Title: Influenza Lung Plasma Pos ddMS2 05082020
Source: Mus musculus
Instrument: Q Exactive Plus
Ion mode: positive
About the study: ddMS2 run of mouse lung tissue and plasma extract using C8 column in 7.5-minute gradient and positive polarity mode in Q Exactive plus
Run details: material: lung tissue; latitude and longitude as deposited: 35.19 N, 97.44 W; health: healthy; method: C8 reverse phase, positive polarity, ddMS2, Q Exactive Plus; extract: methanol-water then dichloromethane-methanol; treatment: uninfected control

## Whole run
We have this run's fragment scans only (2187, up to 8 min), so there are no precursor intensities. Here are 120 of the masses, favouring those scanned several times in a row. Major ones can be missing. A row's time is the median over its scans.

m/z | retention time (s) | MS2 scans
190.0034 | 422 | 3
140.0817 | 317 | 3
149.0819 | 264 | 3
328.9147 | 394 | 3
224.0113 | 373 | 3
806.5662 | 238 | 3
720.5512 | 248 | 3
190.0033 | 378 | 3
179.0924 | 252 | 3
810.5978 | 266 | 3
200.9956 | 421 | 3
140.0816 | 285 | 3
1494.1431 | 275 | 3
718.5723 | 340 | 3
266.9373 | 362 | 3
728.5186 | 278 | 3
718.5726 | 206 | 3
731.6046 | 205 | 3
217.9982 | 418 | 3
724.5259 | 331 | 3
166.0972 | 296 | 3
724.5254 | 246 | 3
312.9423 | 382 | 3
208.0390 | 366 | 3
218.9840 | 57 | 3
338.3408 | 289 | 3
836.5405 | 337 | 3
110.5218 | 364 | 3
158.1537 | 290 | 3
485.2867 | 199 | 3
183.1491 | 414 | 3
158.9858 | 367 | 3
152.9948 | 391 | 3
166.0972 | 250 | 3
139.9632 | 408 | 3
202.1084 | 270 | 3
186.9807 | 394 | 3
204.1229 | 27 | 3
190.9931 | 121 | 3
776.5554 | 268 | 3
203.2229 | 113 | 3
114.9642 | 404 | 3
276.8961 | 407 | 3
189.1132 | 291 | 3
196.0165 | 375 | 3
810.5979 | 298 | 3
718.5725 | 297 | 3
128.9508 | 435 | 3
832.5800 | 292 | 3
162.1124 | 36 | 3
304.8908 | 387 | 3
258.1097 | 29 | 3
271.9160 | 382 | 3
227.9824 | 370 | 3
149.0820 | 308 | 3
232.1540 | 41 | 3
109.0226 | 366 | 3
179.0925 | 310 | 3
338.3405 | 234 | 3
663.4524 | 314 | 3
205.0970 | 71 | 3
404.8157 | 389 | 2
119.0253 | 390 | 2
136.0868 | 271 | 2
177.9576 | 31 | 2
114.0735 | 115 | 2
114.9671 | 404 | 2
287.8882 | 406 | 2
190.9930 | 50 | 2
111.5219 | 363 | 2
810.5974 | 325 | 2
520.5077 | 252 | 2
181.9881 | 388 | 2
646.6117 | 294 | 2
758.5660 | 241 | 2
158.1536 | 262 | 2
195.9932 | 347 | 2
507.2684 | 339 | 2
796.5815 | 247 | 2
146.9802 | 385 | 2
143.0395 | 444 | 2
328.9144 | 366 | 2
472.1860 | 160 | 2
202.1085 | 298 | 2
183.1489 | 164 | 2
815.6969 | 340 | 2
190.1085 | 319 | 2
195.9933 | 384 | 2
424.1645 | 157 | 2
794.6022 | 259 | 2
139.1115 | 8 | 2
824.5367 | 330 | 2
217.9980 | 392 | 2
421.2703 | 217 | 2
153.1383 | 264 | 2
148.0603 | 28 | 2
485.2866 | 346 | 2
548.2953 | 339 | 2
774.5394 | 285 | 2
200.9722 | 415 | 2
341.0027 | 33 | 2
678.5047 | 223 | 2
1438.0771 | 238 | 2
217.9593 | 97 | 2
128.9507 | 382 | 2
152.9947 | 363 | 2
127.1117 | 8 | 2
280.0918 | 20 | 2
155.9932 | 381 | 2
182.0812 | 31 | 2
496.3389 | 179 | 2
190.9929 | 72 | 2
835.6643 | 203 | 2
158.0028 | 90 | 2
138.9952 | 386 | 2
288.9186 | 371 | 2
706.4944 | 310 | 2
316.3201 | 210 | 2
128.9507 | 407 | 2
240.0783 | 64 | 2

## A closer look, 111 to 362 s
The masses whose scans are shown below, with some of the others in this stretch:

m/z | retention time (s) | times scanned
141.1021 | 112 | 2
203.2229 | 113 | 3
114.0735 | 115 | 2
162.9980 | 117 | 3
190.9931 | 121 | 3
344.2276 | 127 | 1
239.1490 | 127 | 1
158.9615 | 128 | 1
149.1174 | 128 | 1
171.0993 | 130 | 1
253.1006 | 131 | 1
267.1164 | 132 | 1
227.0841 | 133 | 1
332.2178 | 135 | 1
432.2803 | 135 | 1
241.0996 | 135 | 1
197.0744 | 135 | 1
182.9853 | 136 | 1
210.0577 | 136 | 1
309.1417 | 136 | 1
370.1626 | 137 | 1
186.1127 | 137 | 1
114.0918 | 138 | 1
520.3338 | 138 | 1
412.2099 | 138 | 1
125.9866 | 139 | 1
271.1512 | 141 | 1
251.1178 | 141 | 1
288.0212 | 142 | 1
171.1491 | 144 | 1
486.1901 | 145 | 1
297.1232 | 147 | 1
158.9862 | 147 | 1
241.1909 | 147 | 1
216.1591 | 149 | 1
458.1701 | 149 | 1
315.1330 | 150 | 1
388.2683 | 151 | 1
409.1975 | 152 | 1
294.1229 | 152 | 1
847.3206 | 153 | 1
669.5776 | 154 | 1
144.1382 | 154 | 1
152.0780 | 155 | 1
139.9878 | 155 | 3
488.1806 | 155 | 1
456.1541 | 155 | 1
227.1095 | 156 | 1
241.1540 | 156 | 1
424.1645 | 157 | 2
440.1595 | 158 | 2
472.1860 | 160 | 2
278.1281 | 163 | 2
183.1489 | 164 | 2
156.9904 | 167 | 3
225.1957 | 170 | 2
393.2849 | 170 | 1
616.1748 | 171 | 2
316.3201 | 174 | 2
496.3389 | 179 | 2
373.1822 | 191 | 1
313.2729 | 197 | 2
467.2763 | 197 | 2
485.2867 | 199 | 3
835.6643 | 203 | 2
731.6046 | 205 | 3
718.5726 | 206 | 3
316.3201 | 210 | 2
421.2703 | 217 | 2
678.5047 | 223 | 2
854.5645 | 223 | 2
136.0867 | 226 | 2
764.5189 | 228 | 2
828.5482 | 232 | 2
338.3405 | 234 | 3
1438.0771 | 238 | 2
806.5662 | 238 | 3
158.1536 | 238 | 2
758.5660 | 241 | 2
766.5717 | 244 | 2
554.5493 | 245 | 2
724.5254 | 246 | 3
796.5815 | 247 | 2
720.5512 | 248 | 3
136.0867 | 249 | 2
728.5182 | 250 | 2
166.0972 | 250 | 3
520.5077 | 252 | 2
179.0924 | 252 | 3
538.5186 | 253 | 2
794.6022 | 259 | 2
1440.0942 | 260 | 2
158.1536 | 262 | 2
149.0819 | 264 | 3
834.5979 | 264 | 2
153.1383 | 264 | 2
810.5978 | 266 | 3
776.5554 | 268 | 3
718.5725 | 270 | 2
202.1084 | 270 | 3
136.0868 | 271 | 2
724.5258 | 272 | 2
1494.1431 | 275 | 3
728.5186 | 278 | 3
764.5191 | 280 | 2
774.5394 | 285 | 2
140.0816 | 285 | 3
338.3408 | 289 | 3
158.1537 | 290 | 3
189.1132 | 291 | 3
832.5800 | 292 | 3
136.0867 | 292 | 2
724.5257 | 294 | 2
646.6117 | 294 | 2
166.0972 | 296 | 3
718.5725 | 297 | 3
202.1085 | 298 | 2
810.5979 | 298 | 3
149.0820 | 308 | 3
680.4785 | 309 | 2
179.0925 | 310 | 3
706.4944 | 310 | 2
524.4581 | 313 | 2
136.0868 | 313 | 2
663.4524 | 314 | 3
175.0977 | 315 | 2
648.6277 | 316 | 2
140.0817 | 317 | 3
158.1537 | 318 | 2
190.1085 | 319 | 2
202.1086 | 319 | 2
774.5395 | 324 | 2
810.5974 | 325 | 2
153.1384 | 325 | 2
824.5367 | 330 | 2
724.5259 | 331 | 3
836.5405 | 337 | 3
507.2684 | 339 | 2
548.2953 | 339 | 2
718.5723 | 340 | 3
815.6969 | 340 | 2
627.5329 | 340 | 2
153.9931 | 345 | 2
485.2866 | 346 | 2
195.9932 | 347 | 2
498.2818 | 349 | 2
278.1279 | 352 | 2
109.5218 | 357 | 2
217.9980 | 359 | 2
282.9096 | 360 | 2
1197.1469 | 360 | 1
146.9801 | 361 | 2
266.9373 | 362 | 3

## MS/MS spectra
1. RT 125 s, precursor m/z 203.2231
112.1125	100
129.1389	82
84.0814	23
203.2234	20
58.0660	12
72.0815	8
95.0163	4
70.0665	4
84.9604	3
Composition C10H27N4+; not identified further. Class: Organonitrogen compounds.
Peaks:
- 203.2234 = C10H27N4+ (precursor)
- 129.1389 = C7H17N2+ loss of C3H10N2
- 84.0814 = C5H10N+
- 72.0815 = C4H10N+
- 58.0660 = C3H8N+

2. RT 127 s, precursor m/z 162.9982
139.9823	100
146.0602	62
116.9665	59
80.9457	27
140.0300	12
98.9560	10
Likely inorganic or metal-containing ion. This scan alone may not settle the call.

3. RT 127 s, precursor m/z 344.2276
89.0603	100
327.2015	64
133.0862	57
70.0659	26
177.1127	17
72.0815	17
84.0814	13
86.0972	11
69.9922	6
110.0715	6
Composition C14H34NO8+; not identified further. Class: Organooxygen compounds. This scan alone may not settle the call.
Peaks:
- 327.2015 = C14H31O8+ loss of NH3
- 177.1127 = C8H17O4+
- 133.0862 = C6H13O3+
- 89.0603 = C4H9O2+

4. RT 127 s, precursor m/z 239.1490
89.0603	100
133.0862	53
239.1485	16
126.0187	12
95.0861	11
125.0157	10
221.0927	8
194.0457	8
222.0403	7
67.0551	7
Best ion formula, uncertain: C10H23O6+.
Peaks:
- 239.1485 = C10H23O6+ (precursor)
- 133.0862 = C6H13O3+
- 95.0861 = C7H11+
- 89.0603 = C4H9O2+
- 67.0551 = C5H7+
Structure candidates for C10H22O6 [M+H]+, most likely first:
- pentaethylene glycol, OCCOCCOCCOCCOCCO: 0.37
- other: 0.63

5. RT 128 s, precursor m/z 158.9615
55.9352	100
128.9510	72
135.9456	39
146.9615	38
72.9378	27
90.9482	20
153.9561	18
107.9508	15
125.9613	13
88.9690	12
Likely salt cluster ion.

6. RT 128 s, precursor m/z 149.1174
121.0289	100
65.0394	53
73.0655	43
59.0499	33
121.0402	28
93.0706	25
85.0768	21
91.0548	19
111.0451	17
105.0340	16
Composition C7H17O3+; not identified further. This scan alone may not settle the call.

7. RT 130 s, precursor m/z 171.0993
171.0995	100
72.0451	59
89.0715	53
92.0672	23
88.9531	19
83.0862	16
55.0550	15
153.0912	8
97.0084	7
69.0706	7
Best ion formula, uncertain: C7H16NaO3+. This ion alone may not settle the call.

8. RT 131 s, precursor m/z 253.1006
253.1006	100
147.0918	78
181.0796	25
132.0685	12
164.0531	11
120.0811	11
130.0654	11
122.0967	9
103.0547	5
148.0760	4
C12H17N2O2S+; most likely C12H16N2O2S as [M+H]+. No structure assigned. Class: Benzene and substituted derivatives.
Peaks:
- 253.1006 = C12H17N2O2S+ (precursor)
- 181.0796 = C9H13N2S+ loss of C3H4O2
- 164.0531 = C9H10NS+ loss of C3H7NO2
- 148.0760 = C9H10NO+
- 147.0918 = C9H11N2+
- 132.0685 = C8H8N2+•
- 130.0654 = C9H8N+
- 122.0967 = C8H12N+
- 120.0811 = C8H10N+
- 103.0547 = C8H7+
Structure candidates for C12H16N2O2S [M+H]+, most likely first:
- Cc1cccc(C)c1N=C(N)SCCC(=O)O (in silico): 0.17
- other: 0.83

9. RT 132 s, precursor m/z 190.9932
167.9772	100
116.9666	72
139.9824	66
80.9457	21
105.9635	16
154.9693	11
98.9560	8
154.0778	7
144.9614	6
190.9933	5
Likely inorganic or metal-containing ion.

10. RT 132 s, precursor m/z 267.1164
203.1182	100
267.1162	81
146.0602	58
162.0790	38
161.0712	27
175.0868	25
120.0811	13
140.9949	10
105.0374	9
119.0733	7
Best ion formula, uncertain: C13H19N2O2S+. This scan alone may not settle the call.
Peaks:
- 267.1162 = C13H19N2O2S+ (precursor)
- 203.1182 = C12H15N2O+ loss of CH4OS
- 175.0868 = C10H11N2O+ loss of C3H8OS
- 162.0790 = C9H10N2O+•
- 161.0712 = C9H9N2O+
- 146.0602 = C9H8NO+
- 120.0811 = C8H10N+
- 105.0374 = C4H9OS+

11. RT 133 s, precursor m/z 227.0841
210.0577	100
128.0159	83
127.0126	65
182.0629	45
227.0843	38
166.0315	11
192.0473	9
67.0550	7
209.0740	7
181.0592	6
Likely iron adduct ion: FeC9H19N2O+.

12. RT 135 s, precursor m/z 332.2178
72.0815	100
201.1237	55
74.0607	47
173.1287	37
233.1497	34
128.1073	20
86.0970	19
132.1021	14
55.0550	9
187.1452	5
C15H30N3O5+; most likely C15H29N3O5 as [M+H]+. No structure assigned. Class: Polypeptides.
Peaks:
- 233.1497 = C10H21N2O4+ loss of C5H9NO
- 201.1237 = C9H17N2O3+
- 187.1452 = C9H19N2O2+
- 173.1287 = C8H17N2O2+
- 132.1021 = C6H14NO2+
- 128.1073 = C7H14NO+
- 86.0970 = C5H12N+
- 74.0607 = C3H8NO+
- 72.0815 = C4H10N+
- 55.0550 = C4H7+
Structure candidates for C15H29N3O5 [M+H]+, most likely first:
- Leu-Thr-Val, CC(C)CC(N)C(=O)NC(C(=O)NC(C(=O)O)C(C)C)C(C)O: 0.07
- Val-Thr-Leu, CC(C)CC(NC(=O)C(NC(=O)C(N)C(C)C)C(C)O)C(=O)O: 0.07
- other: 0.86

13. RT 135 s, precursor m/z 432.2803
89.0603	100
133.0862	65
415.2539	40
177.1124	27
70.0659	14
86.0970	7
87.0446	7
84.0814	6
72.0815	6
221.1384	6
[M+NH4]+ of C18H38O10, probably Nonaethylene glycol, OCCOCCOCCOCCOCCOCCOCCOCCOCCO. Class: Organooxygen compounds.
Peaks:
- 415.2539 = C18H39O10+ loss of NH3
- 221.1384 = C10H21O5+ (piece *CCOCCOCCOCCOCCO)
- 177.1124 = C8H17O4+ (piece *CCOCCOCCOCCO)
- 133.0862 = C6H13O3+ (piece *CCOCCOCCO)
- 89.0603 = C4H9O2+ (piece *CCOCCO)
- 87.0446 = C4H7O2+
Structure candidates for C18H38O10 [M+NH4]+, most likely first:
- Nonaethylene glycol, OCCOCCOCCOCCOCCOCCOCCOCCOCCO: 0.86
- other: 0.14

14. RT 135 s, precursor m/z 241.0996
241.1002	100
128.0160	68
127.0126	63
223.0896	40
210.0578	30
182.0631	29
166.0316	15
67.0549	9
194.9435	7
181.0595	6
Likely iron adduct ion: FeC10H21N2O+.

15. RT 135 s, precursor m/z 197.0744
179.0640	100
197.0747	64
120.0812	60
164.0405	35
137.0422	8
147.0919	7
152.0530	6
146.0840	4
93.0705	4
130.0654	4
Losses from the precursor: H2O to 179.0640. Tentative formulas, best first: C9H13N2OS+, score 0.70. If right, neutral C9H12N2OS, [M+H]+. Under C9H13N2OS+: assigned ions: 179.0640 C9H11N2S+, 152.0530 C8H10NS+, 147.0919 C9H11N2+, 137.0422 C8H9S+, 120.0812 C8H10N+.

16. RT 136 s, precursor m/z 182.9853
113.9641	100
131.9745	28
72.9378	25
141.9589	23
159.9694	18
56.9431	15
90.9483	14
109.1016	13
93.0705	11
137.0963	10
Likely inorganic or metal-containing ion.

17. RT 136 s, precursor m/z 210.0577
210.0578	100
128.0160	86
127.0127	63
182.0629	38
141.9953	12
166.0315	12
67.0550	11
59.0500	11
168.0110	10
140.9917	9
Likely iron adduct ion: FeC9H16NO+.

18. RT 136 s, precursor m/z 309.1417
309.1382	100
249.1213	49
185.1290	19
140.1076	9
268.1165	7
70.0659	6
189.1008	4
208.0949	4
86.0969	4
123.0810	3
Losses from the precursor: C2H4O2 to 249.1213. Low-mass fragments fit 140.1076 C8H14NO+, 123.0810 C8H11O+, 86.0969 C5H12N+, 70.0659 C4H8N+.

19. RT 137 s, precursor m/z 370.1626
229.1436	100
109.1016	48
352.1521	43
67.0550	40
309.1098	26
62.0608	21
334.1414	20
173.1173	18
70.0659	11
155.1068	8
Tentatively the lipid LPE 9:1;O (C14H28NO8P, [M+H]+).
Peaks:
- 352.1521 = C14H27NO7P+ loss of H2O
- 334.1414 = C14H25NO6P+ loss of 2 H2O
- 309.1098 = C12H22O7P+ loss of C2H7NO
- 229.1436 = C12H21O4+
- 173.1173 = C9H17O3+
- 155.1068 = C9H15O2+
- 109.1016 = C8H13+
- 70.0659 = C4H8N+
- 67.0550 = C5H7+
- 62.0608 = C2H8NO+

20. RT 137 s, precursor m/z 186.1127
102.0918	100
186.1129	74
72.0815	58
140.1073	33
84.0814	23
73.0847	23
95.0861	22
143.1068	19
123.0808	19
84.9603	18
Best ion formula, uncertain: C9H16NO3+.
Peaks:
- 186.1129 = C9H16NO3+ (precursor)
- 143.1068 = C8H15O2+ loss of HNCO
- 140.1073 = C8H14NO+ loss of CH2O2
- 123.0808 = C8H11O+ loss of CH5NO2
- 102.0918 = C5H12NO+ loss of C4H4O2
- 95.0861 = C7H11+ loss of C2H5NO3
- 84.0814 = C5H10N+
- 72.0815 = C4H10N+

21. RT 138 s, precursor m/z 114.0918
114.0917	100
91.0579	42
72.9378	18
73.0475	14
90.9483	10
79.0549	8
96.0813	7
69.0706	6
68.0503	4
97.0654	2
C6H12NO+; most likely C6H11NO as [M+H]+. No structure assigned.

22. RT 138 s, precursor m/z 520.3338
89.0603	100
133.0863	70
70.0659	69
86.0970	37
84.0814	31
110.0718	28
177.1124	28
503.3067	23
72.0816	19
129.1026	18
Best ion formula, uncertain: C22H50NO12+. This scan alone may not settle the call.
Peaks:
- 503.3067 = C22H47O12+ loss of NH3
- 177.1124 = C8H17O4+
- 133.0863 = C6H13O3+
- 89.0603 = C4H9O2+

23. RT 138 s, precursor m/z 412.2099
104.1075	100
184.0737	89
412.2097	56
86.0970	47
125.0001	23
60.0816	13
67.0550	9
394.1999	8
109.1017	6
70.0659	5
Tentatively the lipid LPC 9:1;O (C17H34NO8P, [M+H]+).
Peaks:
- 412.2097 = C17H35NO8P+ (precursor)
- 394.1999 = C17H33NO7P+ loss of H2O
- 184.0737 = C5H15NO4P+
- 125.0001 = C2H6O4P+
- 109.1017 = C8H13+
- 104.1075 = C5H14NO+
- 86.0970 = C5H12N+
- 70.0659 = C4H8N+
- 67.0550 = C5H7+
- 60.0816 = C3H10N+

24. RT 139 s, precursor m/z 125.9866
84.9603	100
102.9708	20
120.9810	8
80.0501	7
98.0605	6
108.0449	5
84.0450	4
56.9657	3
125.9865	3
Likely calcium adduct ion: CaC3H4NO2+.

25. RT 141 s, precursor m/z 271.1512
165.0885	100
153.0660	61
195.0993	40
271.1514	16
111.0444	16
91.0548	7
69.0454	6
Low-mass fragments fit 91.0548 C7H7+, 69.0454 C3H5N2+. Tentative formulas, best first: C10H19N6O3+, score 0.25.

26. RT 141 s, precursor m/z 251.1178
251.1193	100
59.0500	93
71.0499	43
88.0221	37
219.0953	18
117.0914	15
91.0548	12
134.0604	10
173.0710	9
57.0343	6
C16H15N2O+; most likely C16H14N2O as [M+H]+. No structure assigned. This scan alone may not settle the call.
Peaks:
- 251.1193 = C16H15N2O+ (precursor)
- 173.0710 = C10H9N2O+ loss of C6H6
- 134.0604 = C8H8NO+
- 91.0548 = C7H7+
- 71.0499 = C4H7O+
- 59.0500 = C3H7O+
- 57.0343 = C3H5O+
Structure candidates for C16H14N2O [M+H]+, most likely first:
- 4-(2-benzyl-1H-imidazol-5-yl)phenol, Oc1ccc(-c2cnc(Cc3ccccc3)[nH]2)cc1: 0.13
- 3-(2-benzyl-1H-imidazol-5-yl)phenol, Oc1cccc(-c2cnc(Cc3ccccc3)[nH]2)c1: 0.06
- Oc1ccccc1-c1cnc(Cc2ccccc2)[nH]1 (in silico): 0.03
- other: 0.78

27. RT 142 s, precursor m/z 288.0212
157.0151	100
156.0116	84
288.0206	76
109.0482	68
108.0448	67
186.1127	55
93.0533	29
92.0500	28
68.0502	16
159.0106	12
Composition C10H11ClN3O3S+; not identified further.
Peaks:
- 288.0206 = C10H11ClN3O3S+ (precursor)
- 159.0106 = C4H5N3O2S+•
- 156.0116 = C6H6NO2S+
- 108.0448 = C6H6NO+
- 92.0500 = C6H6N+
- 68.0502 = C4H6N+

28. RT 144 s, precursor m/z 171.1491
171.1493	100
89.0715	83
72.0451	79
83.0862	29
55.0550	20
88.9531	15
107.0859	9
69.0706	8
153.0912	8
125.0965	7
C9H19N2O+; most likely C9H18N2O as [M+H]+. No structure assigned.
Peaks:
- 171.1493 = C9H19N2O+ (precursor)
- 125.0965 = C8H13O+ loss of CH6N2
- 107.0859 = C8H11+
- 89.0715 = C3H9N2O+ loss of C6H10
- 83.0862 = C6H11+ loss of C3H8N2O
- 72.0451 = C3H6NO+ loss of C6H13N
- 69.0706 = C5H9+
- 55.0550 = C4H7+
Structure candidates for C9H18N2O [M+H]+, most likely first:
- 3-Cyclohexyl-1,1-dimethylurea, CN(C)C(=O)NC1CCCCC1: 0.39
- other: 0.61

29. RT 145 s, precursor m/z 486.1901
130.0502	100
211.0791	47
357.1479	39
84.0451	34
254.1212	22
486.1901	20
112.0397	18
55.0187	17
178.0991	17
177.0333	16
Best ion formula, uncertain: C21H32N3O8S+.
Peaks:
- 486.1901 = C21H32N3O8S+ (precursor)
- 357.1479 = C16H25N2O5S+
- 254.1212 = C13H20NO2S+
- 211.0791 = C11H15O2S+
- 178.0991 = C9H12N3O+
- 130.0502 = C5H8NO3+
- 112.0397 = C5H6NO2+
- 84.0451 = C4H6NO+
- 55.0187 = C3H3O+

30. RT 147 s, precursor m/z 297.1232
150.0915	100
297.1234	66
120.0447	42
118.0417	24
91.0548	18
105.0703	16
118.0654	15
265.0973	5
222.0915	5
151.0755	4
C17H17N2O3+; most likely C17H16N2O3 as [M+H]+. No structure assigned.
Peaks:
- 297.1234 = C17H17N2O3+ (precursor)
- 265.0973 = C16H13N2O2+ loss of CH4O
- 222.0915 = C15H12NO+ loss of C2H5NO2
- 150.0915 = C9H12NO+
- 120.0447 = C7H6NO+
- 118.0654 = C8H8N+
- 118.0417 = C8H6O+•
- 105.0703 = C8H9+
- 91.0548 = C7H7+

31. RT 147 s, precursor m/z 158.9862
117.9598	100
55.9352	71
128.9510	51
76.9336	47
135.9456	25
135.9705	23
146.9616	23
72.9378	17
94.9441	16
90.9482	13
Likely inorganic or metal-containing ion.

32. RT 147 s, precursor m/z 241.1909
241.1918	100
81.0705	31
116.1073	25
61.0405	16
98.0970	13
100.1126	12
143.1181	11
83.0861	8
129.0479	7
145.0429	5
[M+H]+ of C13H24N2O2; best candidate, uncertain: 1-cyclohexyl-3-(4-hydroxycyclohexyl)urea, O=C(NC1CCCCC1)NC1CCC(O)CC1. Class: Organooxygen compounds.
Peaks:
- 241.1918 = C13H25N2O2+ (precursor)
- 143.1181 = C7H15N2O+ loss of C6H10O
- 116.1073 = C6H14NO+
- 100.1126 = C6H14N+
- 98.0970 = C6H12N+
- 83.0861 = C6H11+
- 81.0705 = C6H9+
Structure candidates for C13H24N2O2 [M+H]+, most likely first:
- 1-cyclohexyl-3-(4-hydroxycyclohexyl)urea, O=C(NC1CCCCC1)NC1CCC(O)CC1: 0.63
- other: 0.37

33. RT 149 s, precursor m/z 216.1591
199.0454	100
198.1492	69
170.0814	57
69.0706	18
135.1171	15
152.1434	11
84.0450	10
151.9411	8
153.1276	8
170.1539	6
C11H22NO3+; most likely C11H21NO3 as [M+H]+. No structure assigned. Much of the strong signal is not assigned to this ion.

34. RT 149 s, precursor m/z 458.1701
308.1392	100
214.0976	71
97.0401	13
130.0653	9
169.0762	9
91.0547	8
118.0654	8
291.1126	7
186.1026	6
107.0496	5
Best ion formula, uncertain: C26H24N3O5+.

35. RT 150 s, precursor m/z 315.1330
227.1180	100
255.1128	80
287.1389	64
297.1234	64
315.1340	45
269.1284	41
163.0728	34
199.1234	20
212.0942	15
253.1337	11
Tentatively C=CC1=C(C)C(=O)NC1=Cc1[nH]c(C=O)c(CCC(=O)O)c1C or a related isomer (C17H18N2O4, [M+H]+). Class: Tetrapyrroles and derivatives.
Peaks:
- 315.1340 = C17H19N2O4+ (precursor)
- 297.1234 = C17H17N2O3+ loss of H2O
- 255.1128 = C15H15N2O2+ loss of C2H4O2
- 253.1337 = C16H17N2O+ loss of CH2O3
- 227.1180 = C14H15N2O+ loss of C3H4O3
- 199.1234 = C13H15N2+
- 163.0728 = C5H11N2O4+
Structure candidates for C17H18N2O4 [M+H]+, most likely first:
- C=CC1=C(C)C(=O)NC1=Cc1[nH]c(C=O)c(CCC(=O)O)c1C: 0.41
- C=CC1=C(C)C(=Cc2[nH]c(C=O)c(CCC(=O)O)c2C)NC1=O: 0.23
- other: 0.36

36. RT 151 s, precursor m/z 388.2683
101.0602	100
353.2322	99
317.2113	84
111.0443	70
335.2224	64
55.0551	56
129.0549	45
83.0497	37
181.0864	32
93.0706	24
[M+NH4]+ of C20H34O6; best candidate, uncertain: 6-keto-PGF1a, CCCCCC(O)C=CC1C(O)CC(O)C1CC(=O)CCCCC(=O)O. Class: Fatty Acyls.
Peaks:
- 335.2224 = C20H31O4+ loss of 2 H2O + NH3
- 317.2113 = C20H29O3+
- 181.0864 = C10H13O3+
- 129.0549 = C6H9O3+
- 111.0443 = C6H7O2+
- 101.0602 = C5H9O2+
- 93.0706 = C7H9+
- 83.0497 = C5H7O+
- 55.0551 = C4H7+
Structure candidates for C20H34O6 [M+NH4]+, most likely first:
- 6-keto-PGF1a, CCCCCC(O)C=CC1C(O)CC(O)C1CC(=O)CCCCC(=O)O: 0.61
- CCCCCC(O)C=CC1C(O)CC2OC(C(O)CCCC(=O)O)CC21: 0.05
- CCCCCC=CCC(O)C=CC(O)C1CC(O)C(CCCC(=O)O)O1: 0.04
- other: 0.30

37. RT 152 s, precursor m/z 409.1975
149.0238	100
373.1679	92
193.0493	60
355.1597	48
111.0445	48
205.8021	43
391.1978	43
Elutes with scan 36, and the two masses fit one molecule, C20H34O6, as [M+NH4]+ there and [M+K]+ here. The ion is then C20H34KO6+.

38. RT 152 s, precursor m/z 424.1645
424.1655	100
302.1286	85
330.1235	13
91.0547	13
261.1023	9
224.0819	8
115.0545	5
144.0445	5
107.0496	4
Composition C26H22N3O3+; not identified further.

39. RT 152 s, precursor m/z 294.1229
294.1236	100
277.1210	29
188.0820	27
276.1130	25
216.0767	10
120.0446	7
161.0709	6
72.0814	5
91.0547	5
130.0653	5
[M+H]+ of C17H15N3O2; best candidate, uncertain: 4-(6-benzyl-4-hydroxy-5-iminopyrazin-2-yl)phenol, N=c1c(Cc2ccccc2)nc(-c2ccc(O)cc2)cn1O.
Peaks:
- 294.1236 = C17H16N3O2+ (precursor)
- 277.1210 = C17H15N3O+•
- 216.0767 = C11H10N3O2+ loss of C6H6
- 188.0820 = C10H10N3O+
- 161.0709 = C9H9N2O+
- 130.0653 = C9H8N+
- 120.0446 = C7H6NO+
- 91.0547 = C7H7+
Structure candidates for C17H15N3O2 [M+H]+, most likely first:
- 4-(6-benzyl-4-hydroxy-5-iminopyrazin-2-yl)phenol, N=c1c(Cc2ccccc2)nc(-c2ccc(O)cc2)cn1O: 0.56
- N=c1c(Cc2ccccc2)nc(-c2cccc(O)c2)cn1O (in silico): 0.03
- other: 0.41

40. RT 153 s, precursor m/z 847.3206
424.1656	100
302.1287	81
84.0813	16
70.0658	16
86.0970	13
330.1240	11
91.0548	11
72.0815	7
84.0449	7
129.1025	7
[2M+H]+ of C26H21N3O3; best candidate, uncertain: coelenterazine, Oc1ccc(Cc2nc3c(Cc4ccccc4)nc(-c4ccc(O)cc4)cn3c2O)cc1. This ion alone may not settle the call.
Peaks:
- 129.1025 = C6H13N2O+
- 91.0548 = C7H7+
- 86.0970 = C5H12N+
- 84.0813 = C5H10N+
- 84.0449 = C4H6NO+
- 72.0815 = C4H10N+
- 70.0658 = C4H8N+

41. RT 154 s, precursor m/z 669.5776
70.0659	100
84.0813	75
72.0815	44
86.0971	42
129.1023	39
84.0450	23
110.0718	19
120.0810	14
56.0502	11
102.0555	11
Low-mass fragments fit 120.0810 C8H10N+, 110.0718 C5H8N3+, 102.0555 C4H8NO2+, 86.0971 C5H12N+, 84.0813 C5H10N+, 84.0450 C4H6NO+, 72.0815 C4H10N+, 70.0659 C4H8N+, 56.0502 C3H6N+.

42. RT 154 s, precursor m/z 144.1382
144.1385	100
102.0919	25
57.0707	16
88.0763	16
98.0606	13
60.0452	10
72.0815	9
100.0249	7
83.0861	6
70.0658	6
C8H18NO+; most likely C8H17NO as [M+H]+. No structure assigned.
Peaks:
- 144.1385 = C8H18NO+ (precursor)
- 102.0919 = C5H12NO+ loss of C3H6
- 88.0763 = C4H10NO+ loss of C4H8
- 83.0861 = C6H11+ loss of C2H7NO
- 72.0815 = C4H10N+ loss of C4H8O
- 70.0658 = C4H8N+ loss of C4H10O
- 60.0452 = C2H6NO+ loss of C6H12
- 57.0707 = C4H9+ loss of C4H9NO
Structure candidates for C8H17NO [M+H]+, most likely first:
- Octanamide, CCCCCCCC(N)=O: 0.11
- other: 0.89

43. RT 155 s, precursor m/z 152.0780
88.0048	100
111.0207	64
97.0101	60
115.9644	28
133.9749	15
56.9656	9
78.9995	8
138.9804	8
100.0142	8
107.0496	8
Not annotated.

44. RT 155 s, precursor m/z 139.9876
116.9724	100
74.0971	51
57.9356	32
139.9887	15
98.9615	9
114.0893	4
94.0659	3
Likely inorganic or metal-containing ion. This scan alone may not settle the call.

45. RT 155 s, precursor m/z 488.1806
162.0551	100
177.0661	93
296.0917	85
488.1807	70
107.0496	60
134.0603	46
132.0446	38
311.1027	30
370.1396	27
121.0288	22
Tentative formulas, best first: C27H26N3O6+, score 0.61. If right, neutral C27H25N3O6, [M+H]+. Under C27H26N3O6+: assigned ions: 311.1027 C17H15N2O4+, 296.0917 C17H14NO4+, 177.0661 C9H9N2O2+, 162.0551 C9H8NO2+, 134.0603 C8H8NO+, 132.0446 C8H6NO+, 121.0288 C7H5O2+, 107.0496 C7H7O+.

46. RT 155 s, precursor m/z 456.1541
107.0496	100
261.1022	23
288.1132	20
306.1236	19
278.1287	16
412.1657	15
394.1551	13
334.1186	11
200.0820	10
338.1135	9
C26H22N3O5+; most likely C26H21N3O5 as [M+H]+. No structure assigned.
Peaks:
- 412.1657 = C25H22N3O3+ loss of CO2
- 394.1551 = C25H20N3O2+ loss of CH2O3
- 338.1135 = C18H16N3O4+
- 334.1186 = C19H16N3O3+
- 288.1132 = C18H14N3O+
- 261.1022 = C17H13N2O+
- 200.0820 = C11H10N3O+
- 107.0496 = C7H7O+
Structure candidates for C26H21N3O5 [M+H]+, most likely first:
- c2-hydroperoxy-coelenterazine, O=C1N2C=C(c3ccc(O)cc3)N=C(Cc3ccccc3)C2=NC1(Cc1ccc(O)cc1)OO: 0.27
- coelenterazine dioxetanone, O=C1OOC1(Cc1ccc(O)cc1)Nc1ncc(-c2ccc(O)cc2)nc1Cc1ccccc1: 0.25
- other: 0.48

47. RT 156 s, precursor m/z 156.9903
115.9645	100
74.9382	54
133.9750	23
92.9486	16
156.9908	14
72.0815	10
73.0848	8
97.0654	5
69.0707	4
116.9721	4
Likely inorganic or metal-containing ion.

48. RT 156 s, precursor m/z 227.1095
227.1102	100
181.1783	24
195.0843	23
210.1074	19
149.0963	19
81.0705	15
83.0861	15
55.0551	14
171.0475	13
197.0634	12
C12H19O2S+; most likely C12H18O2S as [M+H]+. No structure assigned.
Peaks:
- 227.1102 = C12H19O2S+ (precursor)
- 210.1074 = C12H18OS+•
- 197.0634 = C10H13O2S+ loss of C2H6
- 195.0843 = C11H15OS+ loss of CH4O
- 171.0475 = C8H11O2S+ loss of C4H8
- 149.0963 = C10H13O+ loss of C2H6OS
- 83.0861 = C6H11+
- 81.0705 = C6H9+
- 55.0551 = C4H7+

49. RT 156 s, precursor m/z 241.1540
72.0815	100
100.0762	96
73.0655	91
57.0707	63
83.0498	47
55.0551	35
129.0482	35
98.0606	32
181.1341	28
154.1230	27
Best ion formula, uncertain: C12H21N2O3+.
Peaks:
- 181.1341 = C10H17N2O+ loss of C2H4O2
- 154.1230 = C9H16NO+ loss of C3H5NO2
- 100.0762 = C5H10NO+
- 98.0606 = C5H8NO+
- 83.0498 = C5H7O+
- 73.0655 = C4H9O+
- 72.0815 = C4H10N+
- 57.0707 = C4H9+
- 55.0551 = C4H7+

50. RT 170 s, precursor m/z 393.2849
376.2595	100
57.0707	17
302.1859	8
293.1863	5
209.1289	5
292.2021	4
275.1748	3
[M+NH4]+ of C21H33N3O3; best candidate, uncertain: CC(C)(C)C(=O)Nc1cc(NC(=O)C(C)(C)C)cc(NC(=O)C(C)(C)C)c1. Class: Benzene and substituted derivatives.
Peaks:
- 376.2595 = C21H34N3O3+ loss of NH3
- 293.1863 = C16H25N2O3+
- 292.2021 = C16H26N3O2+
- 209.1289 = C11H17N2O2+
- 57.0707 = C4H9+
Structure candidates for C21H33N3O3 [M+NH4]+, most likely first:
- CC(C)(C)C(=O)Nc1cc(NC(=O)C(C)(C)C)cc(NC(=O)C(C)(C)C)c1: 0.60
- other: 0.40

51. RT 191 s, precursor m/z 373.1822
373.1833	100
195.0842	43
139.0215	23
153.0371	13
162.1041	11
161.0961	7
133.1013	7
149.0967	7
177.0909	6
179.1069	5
Low-mass fragments fit 149.0967 C10H13O+, 133.1013 C10H13+. Tentative formulas, best first: C22H29O3S+, score 0.47.

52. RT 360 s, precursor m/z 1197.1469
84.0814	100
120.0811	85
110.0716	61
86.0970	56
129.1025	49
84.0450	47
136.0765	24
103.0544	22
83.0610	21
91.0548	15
Low-mass fragments fit 136.0765 C8H10NO+, 120.0811 C8H10N+, 110.0716 C5H8N3+, 103.0544 C8H7+, 91.0548 C7H7+, 86.0970 C5H12N+, 84.0814 C5H10N+, 84.0450 C4H6NO+, 83.0610 C4H7N2+.

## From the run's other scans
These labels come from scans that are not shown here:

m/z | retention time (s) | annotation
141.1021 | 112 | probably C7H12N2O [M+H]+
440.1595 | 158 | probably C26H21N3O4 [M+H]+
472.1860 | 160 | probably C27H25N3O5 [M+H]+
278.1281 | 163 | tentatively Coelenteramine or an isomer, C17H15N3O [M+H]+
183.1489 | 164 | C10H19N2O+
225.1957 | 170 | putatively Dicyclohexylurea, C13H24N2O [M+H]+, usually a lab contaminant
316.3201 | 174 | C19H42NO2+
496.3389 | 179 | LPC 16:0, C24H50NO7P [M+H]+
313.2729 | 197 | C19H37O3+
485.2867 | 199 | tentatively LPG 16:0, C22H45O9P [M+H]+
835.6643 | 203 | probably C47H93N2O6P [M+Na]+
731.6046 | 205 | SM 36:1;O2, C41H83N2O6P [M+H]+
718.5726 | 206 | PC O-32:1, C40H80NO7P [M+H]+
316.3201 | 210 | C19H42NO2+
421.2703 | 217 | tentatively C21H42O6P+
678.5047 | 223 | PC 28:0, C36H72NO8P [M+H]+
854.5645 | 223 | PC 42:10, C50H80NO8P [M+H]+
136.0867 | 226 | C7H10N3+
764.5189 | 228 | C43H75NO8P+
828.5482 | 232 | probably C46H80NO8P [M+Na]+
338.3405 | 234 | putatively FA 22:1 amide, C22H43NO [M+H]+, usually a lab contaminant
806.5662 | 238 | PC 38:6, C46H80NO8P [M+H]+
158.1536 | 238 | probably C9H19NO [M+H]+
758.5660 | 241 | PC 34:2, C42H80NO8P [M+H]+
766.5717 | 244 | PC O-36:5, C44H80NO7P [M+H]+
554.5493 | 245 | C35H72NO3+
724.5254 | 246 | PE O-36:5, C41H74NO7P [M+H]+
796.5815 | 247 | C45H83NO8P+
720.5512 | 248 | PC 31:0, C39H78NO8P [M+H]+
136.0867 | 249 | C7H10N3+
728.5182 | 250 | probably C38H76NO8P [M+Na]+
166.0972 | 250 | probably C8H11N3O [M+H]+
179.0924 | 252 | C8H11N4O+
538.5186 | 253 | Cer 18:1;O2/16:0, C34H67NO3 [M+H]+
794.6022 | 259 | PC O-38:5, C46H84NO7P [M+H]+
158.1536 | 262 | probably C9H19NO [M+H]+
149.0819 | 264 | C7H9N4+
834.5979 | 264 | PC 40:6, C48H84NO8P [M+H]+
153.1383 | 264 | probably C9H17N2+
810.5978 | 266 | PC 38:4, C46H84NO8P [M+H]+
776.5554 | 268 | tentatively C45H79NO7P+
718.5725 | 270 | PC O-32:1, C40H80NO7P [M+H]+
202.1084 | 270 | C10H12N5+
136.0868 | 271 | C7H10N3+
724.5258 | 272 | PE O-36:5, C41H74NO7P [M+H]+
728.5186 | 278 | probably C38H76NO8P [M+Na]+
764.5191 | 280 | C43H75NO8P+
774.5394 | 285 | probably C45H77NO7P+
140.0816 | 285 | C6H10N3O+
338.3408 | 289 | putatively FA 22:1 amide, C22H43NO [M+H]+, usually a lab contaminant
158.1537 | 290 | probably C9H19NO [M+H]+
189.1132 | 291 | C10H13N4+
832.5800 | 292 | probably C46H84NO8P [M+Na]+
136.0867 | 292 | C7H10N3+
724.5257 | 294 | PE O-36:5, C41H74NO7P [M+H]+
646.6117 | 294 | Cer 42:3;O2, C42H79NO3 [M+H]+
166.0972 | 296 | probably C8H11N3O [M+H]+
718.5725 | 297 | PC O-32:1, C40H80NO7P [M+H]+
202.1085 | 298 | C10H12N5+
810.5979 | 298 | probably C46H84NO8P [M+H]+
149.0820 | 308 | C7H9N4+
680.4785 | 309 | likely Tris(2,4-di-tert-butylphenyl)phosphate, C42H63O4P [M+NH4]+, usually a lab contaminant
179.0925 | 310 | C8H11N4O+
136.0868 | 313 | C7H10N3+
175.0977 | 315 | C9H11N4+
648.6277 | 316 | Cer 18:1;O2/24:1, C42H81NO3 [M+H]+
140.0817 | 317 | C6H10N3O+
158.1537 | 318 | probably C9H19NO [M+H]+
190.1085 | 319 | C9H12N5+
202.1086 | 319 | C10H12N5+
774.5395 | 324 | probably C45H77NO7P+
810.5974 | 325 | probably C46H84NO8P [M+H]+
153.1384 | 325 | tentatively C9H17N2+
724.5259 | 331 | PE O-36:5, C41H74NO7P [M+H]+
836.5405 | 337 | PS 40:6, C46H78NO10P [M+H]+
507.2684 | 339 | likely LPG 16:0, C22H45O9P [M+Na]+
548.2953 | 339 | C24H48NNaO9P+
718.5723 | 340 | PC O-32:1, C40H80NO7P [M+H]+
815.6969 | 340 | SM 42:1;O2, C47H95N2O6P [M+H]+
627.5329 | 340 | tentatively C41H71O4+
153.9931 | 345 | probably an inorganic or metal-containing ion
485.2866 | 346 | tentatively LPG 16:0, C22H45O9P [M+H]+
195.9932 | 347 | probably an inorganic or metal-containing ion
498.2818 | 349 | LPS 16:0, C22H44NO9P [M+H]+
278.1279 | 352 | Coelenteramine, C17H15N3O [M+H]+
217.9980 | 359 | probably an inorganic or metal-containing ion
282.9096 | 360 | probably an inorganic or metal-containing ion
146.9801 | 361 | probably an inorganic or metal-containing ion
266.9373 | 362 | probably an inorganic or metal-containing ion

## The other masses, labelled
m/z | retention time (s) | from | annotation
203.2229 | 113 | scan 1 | C10H27N4+
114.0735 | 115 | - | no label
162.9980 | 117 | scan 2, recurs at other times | probably an inorganic or metal-containing ion (perhaps background, or a peak's tail)
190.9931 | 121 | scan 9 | probably an inorganic or metal-containing ion
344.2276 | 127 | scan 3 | probably C14H34NO8+
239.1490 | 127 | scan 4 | tentatively C10H23O6+
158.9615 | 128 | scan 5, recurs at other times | probably a salt cluster ion (perhaps background, or a peak's tail)
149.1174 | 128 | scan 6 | probably C7H17O3+
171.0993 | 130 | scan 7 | tentatively C7H16NaO3+
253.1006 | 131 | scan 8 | probably C12H16N2O2S [M+H]+
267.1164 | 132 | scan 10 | tentatively C13H19N2O2S+
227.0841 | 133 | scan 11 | probably an iron adduct ion
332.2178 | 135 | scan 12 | probably C15H29N3O5 [M+H]+
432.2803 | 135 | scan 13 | likely Nonaethylene glycol, C18H38O10 [M+NH4]+, usually a lab contaminant
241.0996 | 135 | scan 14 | probably an iron adduct ion
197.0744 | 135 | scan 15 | no label
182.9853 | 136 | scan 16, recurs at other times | probably an inorganic or metal-containing ion (perhaps background, or a peak's tail)
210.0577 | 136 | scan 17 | probably an iron adduct ion
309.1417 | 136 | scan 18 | no label
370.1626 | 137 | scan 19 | tentatively LPE 9:1;O, C14H28NO8P [M+H]+
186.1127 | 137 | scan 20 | tentatively C9H16NO3+
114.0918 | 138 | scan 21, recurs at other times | probably C6H11NO [M+H]+ (perhaps background, or a peak's tail)
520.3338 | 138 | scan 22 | tentatively C22H50NO12+
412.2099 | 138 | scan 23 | tentatively LPC 9:1;O, C17H34NO8P [M+H]+
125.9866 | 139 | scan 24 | probably a calcium adduct ion
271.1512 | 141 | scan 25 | no label
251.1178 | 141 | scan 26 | probably C16H14N2O [M+H]+
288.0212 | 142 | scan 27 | C10H11ClN3O3S+
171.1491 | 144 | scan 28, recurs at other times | probably C9H18N2O [M+H]+ (perhaps background, or a peak's tail)
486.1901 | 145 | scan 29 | tentatively C21H32N3O8S+
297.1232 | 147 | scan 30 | probably C17H16N2O3 [M+H]+
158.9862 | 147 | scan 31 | probably an inorganic or metal-containing ion
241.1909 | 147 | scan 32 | tentatively 1-cyclohexyl-3-(4-hydroxycyclohexyl)urea, C13H24N2O2 [M+H]+
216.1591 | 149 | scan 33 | probably C11H21NO3 [M+H]+ (the spectrum may be mixed)
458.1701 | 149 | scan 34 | tentatively C26H24N3O5+
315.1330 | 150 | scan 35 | tentatively C=CC1=C(C)C(=O)NC1=Cc1[nH]c(C=O)c(CCC(=O)O)c1C or an isomer, C17H18N2O4 [M+H]+
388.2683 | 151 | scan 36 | tentatively 6-keto-PGF1a, C20H34O6 [M+NH4]+
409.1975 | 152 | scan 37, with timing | probably [M+K]+ of the molecule that gives 388.2683 (tentatively 6-keto-PGF1a)
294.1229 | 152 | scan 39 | tentatively 4-(6-benzyl-4-hydroxy-5-iminopyrazin-2-yl)phenol, C17H15N3O2 [M+H]+
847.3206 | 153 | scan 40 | tentatively coelenterazine, C26H21N3O3 [2M+H]+
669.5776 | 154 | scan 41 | no label
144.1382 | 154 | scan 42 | probably C8H17NO [M+H]+
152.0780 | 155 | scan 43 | no label
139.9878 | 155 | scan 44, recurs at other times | probably an inorganic or metal-containing ion (perhaps background, or a peak's tail)
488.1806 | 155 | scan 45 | no label
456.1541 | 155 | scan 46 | probably C26H21N3O5 [M+H]+
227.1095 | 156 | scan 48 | probably C12H18O2S [M+H]+
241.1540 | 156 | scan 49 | tentatively C12H21N2O3+
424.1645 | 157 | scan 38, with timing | probably [M+H]+ of the molecule that gives 847.3206 (tentatively coelenterazine)
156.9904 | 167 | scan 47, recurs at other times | probably an inorganic or metal-containing ion (perhaps background, or a peak's tail)
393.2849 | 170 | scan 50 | tentatively CC(C)(C)C(=O)Nc1cc(NC(=O)C(C)(C)C)cc(NC(=O)C(C)(C)C)c1, C21H33N3O3 [M+NH4]+, usually a lab contaminant
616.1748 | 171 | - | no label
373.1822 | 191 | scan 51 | no label
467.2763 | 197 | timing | probably [M+H-H2O]+ of the molecule that gives 485.2867 (tentatively LPG 16:0)
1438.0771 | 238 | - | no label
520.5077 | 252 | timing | probably [M+H-H2O]+ of the molecule that gives 538.5186 (Cer 18:1;O2/16:0)
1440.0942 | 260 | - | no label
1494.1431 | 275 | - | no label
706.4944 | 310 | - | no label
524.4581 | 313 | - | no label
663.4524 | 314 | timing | probably [M+H]+ of the molecule that gives 680.4785 (likely Tris(2,4-di-tert-butylphenyl)phosphate), usually a lab contaminant
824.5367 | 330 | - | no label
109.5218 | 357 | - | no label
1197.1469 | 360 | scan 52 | no label

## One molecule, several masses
- At 151 s, 2 masses probably come from one molecule, tentatively 6-keto-PGF1a (C20H34O6): 388.2683 [M+NH4]+ and 409.1975 [M+K]+.
- At 153 s, 2 masses probably come from one molecule, tentatively coelenterazine (C26H21N3O3): 847.3206 [2M+H]+ and 424.1645 [M+H]+.
- At 199 s, 2 masses probably come from one molecule, tentatively LPG 16:0 (C22H45O9P): 485.2867 [M+H]+ and 467.2763 [M+H-H2O]+.
- At 253 s, 2 masses probably come from one molecule, Cer 18:1;O2/16:0 (C34H67NO3): 538.5186 [M+H]+ and 520.5077 [M+H-H2O]+.
- At 309 s, 2 masses probably come from one molecule, likely Tris(2,4-di-tert-butylphenyl)phosphate (C42H63O4P), usually a lab contaminant: 680.4785 [M+NH4]+ and 663.4524 [M+H]+.